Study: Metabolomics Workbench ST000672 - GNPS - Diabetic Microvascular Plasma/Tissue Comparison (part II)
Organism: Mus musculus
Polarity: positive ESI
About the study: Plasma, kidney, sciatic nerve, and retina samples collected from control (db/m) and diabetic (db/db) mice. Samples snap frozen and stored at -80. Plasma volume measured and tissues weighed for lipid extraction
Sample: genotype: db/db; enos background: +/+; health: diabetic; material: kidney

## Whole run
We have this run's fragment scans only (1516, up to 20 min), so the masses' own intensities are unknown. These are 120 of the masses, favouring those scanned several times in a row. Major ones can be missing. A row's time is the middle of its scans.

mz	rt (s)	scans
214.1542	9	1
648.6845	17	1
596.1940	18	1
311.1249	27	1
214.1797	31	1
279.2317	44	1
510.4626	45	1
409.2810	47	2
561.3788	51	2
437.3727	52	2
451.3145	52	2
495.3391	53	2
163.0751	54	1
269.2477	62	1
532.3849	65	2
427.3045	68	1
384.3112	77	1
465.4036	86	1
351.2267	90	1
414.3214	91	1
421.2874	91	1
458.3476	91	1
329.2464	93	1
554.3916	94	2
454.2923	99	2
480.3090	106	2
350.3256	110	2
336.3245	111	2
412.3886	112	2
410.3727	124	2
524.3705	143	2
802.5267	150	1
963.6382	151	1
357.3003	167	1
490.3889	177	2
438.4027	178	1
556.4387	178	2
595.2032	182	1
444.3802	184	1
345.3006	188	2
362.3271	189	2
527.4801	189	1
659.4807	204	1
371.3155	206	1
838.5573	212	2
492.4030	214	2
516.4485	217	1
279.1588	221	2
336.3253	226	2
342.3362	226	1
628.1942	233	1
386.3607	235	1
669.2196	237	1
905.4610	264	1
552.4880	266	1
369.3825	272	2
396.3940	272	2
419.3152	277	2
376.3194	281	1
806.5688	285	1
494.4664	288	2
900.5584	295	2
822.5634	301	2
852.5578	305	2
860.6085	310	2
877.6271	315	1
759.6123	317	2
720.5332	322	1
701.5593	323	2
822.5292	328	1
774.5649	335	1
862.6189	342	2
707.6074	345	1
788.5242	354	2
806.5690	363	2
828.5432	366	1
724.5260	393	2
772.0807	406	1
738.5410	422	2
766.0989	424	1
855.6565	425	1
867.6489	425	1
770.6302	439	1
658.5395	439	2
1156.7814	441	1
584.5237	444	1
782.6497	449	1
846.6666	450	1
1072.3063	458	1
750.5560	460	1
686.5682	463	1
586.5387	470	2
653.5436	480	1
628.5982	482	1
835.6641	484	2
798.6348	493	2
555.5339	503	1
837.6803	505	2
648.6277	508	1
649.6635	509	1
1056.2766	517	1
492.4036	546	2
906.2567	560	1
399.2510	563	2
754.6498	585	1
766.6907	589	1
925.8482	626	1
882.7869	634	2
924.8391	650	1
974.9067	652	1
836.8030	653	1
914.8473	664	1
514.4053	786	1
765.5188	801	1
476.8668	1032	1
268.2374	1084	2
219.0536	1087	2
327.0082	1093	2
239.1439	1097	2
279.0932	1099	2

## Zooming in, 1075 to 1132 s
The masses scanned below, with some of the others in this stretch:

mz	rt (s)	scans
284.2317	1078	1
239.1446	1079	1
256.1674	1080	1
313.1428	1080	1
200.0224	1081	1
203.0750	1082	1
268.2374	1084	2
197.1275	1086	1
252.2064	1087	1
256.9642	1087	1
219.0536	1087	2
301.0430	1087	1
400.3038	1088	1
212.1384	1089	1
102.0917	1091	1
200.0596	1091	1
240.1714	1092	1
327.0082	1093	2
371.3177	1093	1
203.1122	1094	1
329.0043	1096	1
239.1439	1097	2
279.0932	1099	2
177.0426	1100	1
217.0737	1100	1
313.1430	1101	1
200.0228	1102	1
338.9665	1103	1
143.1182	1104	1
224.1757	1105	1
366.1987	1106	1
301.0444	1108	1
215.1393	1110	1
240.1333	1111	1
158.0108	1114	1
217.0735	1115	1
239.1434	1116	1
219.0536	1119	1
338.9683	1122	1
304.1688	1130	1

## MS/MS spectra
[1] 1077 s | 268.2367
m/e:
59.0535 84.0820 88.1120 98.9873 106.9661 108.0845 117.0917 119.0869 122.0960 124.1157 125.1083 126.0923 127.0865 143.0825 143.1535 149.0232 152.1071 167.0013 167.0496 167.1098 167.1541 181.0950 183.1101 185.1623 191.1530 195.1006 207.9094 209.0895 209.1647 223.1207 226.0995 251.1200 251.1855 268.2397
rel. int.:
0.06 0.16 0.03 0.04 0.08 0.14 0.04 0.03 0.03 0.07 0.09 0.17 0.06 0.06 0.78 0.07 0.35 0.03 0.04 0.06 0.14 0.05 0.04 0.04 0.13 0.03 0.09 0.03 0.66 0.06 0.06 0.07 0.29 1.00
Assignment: Precursor loses C3H9N to 209.1647. Low-mass fragments fit 167.1541 C10H19N2+. No confident formula. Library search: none.

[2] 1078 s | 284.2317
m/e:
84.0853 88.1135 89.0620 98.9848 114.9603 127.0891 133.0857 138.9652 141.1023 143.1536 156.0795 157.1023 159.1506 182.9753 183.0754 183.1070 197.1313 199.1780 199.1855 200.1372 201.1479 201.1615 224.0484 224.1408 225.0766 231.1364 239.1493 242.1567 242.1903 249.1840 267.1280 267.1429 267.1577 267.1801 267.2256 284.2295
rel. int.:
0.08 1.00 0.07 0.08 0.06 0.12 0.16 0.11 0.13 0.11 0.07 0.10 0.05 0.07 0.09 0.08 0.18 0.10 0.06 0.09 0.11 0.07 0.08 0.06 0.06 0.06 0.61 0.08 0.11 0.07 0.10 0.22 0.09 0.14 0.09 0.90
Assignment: Low-mass fragments fit 159.1506 C8H19N2O+. No confident formula. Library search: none.

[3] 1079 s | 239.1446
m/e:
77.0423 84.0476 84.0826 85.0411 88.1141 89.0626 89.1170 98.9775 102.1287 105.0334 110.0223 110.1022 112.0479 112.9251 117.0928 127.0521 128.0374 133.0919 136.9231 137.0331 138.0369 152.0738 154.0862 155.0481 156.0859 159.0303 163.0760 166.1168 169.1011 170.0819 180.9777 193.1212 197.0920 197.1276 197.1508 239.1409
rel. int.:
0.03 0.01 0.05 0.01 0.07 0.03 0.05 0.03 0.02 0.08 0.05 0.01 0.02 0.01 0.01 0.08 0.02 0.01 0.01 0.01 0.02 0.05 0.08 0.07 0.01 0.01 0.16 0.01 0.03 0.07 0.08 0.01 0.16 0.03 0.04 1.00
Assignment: Low-mass fragments fit 169.1011 C13H13+, 102.1287 C6H16N+. No confident formula. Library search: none.

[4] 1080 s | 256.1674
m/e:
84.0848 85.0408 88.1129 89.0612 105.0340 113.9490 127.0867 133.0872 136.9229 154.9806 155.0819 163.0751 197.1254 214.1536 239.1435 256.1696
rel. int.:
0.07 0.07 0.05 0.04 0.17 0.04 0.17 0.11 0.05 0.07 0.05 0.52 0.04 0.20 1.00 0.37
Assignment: Low-mass fragments fit 133.0872 C6H13O3+, 88.1129 C5H14N+, 85.0408 C3H5N2O+. No confident formula. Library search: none.

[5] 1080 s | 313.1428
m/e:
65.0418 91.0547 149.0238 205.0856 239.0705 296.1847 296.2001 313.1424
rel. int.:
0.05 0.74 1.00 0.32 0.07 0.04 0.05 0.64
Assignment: [M+H]+ of C19H20O4; probably Benzyl butyl phthalate, CCCCOC(=O)c1ccccc1C(=O)OCc1ccccc1 or a near isomer. (p = 0.80). Likely class: Benzene and substituted derivatives.
Fragment ions:
91.0547 = C7H7+
149.0238 = C8H5O3+
205.0856 = C12H13O3+
239.0705 = C15H11O3+ (C4H10O lost)
313.1424 = C19H21O4+ (precursor)
Structure candidates for C19H20O4 [M+H]+, most likely first:
Benzyl butyl phthalate, CCCCOC(=O)c1ccccc1C(=O)OCc1ccccc1 0.44
other 0.56

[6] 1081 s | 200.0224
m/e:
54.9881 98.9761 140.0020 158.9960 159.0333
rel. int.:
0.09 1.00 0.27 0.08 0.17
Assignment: Likely calcium adduct ion: CaC6H10NO4+. (p = 0.80)

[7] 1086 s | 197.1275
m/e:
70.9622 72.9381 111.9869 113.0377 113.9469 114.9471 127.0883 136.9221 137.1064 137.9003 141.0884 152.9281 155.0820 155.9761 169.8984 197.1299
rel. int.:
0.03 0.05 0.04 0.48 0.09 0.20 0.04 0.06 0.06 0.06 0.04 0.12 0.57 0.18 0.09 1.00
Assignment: Best ion formula, uncertain: C10H17N2O2+. A better scan would help confirm this.

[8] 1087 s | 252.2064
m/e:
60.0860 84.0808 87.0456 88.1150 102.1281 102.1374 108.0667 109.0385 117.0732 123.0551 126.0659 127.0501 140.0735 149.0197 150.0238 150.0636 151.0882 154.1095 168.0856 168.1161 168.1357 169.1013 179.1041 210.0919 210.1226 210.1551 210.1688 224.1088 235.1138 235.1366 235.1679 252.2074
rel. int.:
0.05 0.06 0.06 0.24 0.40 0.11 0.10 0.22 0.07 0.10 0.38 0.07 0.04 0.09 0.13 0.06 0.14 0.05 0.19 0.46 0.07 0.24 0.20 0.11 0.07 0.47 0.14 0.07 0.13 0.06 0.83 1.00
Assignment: Low-mass fragments fit 126.0659 C5H8N3O+, 102.1281 C6H16N+, 84.0808 C5H10N+. No confident formula. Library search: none.

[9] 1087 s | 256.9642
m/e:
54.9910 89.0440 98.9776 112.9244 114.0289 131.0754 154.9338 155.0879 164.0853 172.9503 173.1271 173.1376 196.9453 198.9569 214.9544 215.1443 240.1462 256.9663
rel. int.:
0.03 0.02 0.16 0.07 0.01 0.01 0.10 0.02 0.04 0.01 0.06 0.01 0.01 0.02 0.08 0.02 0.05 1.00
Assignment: Likely inorganic or metal-containing ion. (p = 0.80)

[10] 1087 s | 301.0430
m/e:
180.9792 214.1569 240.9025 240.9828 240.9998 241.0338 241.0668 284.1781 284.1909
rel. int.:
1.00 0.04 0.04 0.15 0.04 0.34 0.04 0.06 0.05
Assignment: Likely inorganic or metal-containing ion. (p = 0.80)

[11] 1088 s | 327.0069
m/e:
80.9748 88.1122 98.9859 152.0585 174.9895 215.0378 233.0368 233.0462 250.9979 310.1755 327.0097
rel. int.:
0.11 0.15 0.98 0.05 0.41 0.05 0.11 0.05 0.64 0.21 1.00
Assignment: Composition C9H19Cl3O4P+; not identified further. A better scan would help confirm this.

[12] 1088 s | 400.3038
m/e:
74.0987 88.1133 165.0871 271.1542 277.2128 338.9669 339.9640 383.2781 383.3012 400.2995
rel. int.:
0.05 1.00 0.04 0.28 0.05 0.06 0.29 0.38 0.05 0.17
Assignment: Best ion formula, uncertain: C22H42NO5+. A better scan would help confirm this.

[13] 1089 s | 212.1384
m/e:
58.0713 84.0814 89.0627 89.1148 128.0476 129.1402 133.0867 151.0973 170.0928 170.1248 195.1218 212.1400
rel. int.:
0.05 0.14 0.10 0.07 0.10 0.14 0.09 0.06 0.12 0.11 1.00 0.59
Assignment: Precursor loses C3H6 to 170.0928. Low-mass fragments fit 133.0867 C6H13O3+, 84.0814 C5H10N+. No confident formula. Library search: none.

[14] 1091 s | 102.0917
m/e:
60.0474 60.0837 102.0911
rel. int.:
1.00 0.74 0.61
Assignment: Best ion formula, uncertain: C5H12NO+.

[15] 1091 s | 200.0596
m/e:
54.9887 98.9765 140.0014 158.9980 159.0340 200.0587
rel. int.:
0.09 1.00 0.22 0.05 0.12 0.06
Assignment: Likely calcium adduct ion: CaC7H14NO3+. (p = 0.58)

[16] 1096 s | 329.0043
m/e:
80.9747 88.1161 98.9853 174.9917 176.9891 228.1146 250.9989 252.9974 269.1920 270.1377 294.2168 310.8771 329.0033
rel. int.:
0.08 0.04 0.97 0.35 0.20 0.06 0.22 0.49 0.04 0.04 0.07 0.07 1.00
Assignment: Candidate ion formulas, none certain: C6H11N4O8P2+, score 0.13. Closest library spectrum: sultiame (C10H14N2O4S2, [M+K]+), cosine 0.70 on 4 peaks; too weak to name it.

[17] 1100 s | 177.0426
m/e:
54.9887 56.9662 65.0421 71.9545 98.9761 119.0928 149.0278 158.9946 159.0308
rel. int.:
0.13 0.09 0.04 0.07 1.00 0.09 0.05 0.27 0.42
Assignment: Likely metal adduct ion. (p = 0.84)

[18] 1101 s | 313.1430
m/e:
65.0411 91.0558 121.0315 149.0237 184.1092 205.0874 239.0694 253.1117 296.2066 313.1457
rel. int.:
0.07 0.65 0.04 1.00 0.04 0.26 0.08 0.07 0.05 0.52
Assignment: Tentatively Benzyl butyl phthalate, CCCCOC(=O)c1ccccc1C(=O)OCc1ccccc1 or a related isomer (C19H20O4, [M+H]+). This spectrum alone may not be enough to confirm it. (p = 0.54).
Fragment ions:
149.0237 = C8H5O3+
205.0874 = C12H13O3+
313.1457 = C19H21O4+ (precursor)

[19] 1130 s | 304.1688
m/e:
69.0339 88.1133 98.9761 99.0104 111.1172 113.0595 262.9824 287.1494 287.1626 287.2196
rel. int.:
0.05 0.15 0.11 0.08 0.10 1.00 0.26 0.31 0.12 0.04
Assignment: Low-mass fragments fit 111.1172 C8H15+, 69.0339 C4H5O+. No confident formula. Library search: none.

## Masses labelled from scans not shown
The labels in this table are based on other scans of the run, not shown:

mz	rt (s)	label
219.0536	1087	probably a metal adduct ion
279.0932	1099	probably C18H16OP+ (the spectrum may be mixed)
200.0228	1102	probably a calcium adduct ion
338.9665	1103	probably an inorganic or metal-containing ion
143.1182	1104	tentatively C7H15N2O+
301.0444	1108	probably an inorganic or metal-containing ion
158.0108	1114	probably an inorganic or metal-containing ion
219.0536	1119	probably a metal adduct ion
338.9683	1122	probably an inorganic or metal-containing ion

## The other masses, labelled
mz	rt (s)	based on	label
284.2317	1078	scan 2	unassigned
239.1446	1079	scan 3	unassigned
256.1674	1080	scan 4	unassigned
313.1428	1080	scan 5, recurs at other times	likely Benzyl butyl phthalate or an isomer, C19H20O4 [M+H]+, usually a lab contaminant (perhaps background, or a peak's tail)
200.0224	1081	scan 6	probably a calcium adduct ion
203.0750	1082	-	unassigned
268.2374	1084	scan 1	unassigned
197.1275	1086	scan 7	tentatively C10H17N2O2+
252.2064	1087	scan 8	unassigned
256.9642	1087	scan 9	probably an inorganic or metal-containing ion
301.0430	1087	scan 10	probably an inorganic or metal-containing ion
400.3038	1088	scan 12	tentatively C22H42NO5+
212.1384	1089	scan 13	unassigned
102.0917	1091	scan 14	tentatively C5H12NO+
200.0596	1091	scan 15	probably a calcium adduct ion
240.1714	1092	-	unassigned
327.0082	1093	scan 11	probably C9H19Cl3O4P+
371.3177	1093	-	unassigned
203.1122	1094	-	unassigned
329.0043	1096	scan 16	unassigned
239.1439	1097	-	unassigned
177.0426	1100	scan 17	probably a metal adduct ion
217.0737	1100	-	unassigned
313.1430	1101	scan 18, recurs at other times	tentatively Benzyl butyl phthalate or an isomer, C19H20O4 [M+H]+, usually a lab contaminant (perhaps background, or a peak's tail)
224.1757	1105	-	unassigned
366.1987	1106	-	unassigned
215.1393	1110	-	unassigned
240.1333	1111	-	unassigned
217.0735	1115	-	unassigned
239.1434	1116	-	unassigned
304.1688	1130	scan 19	unassigned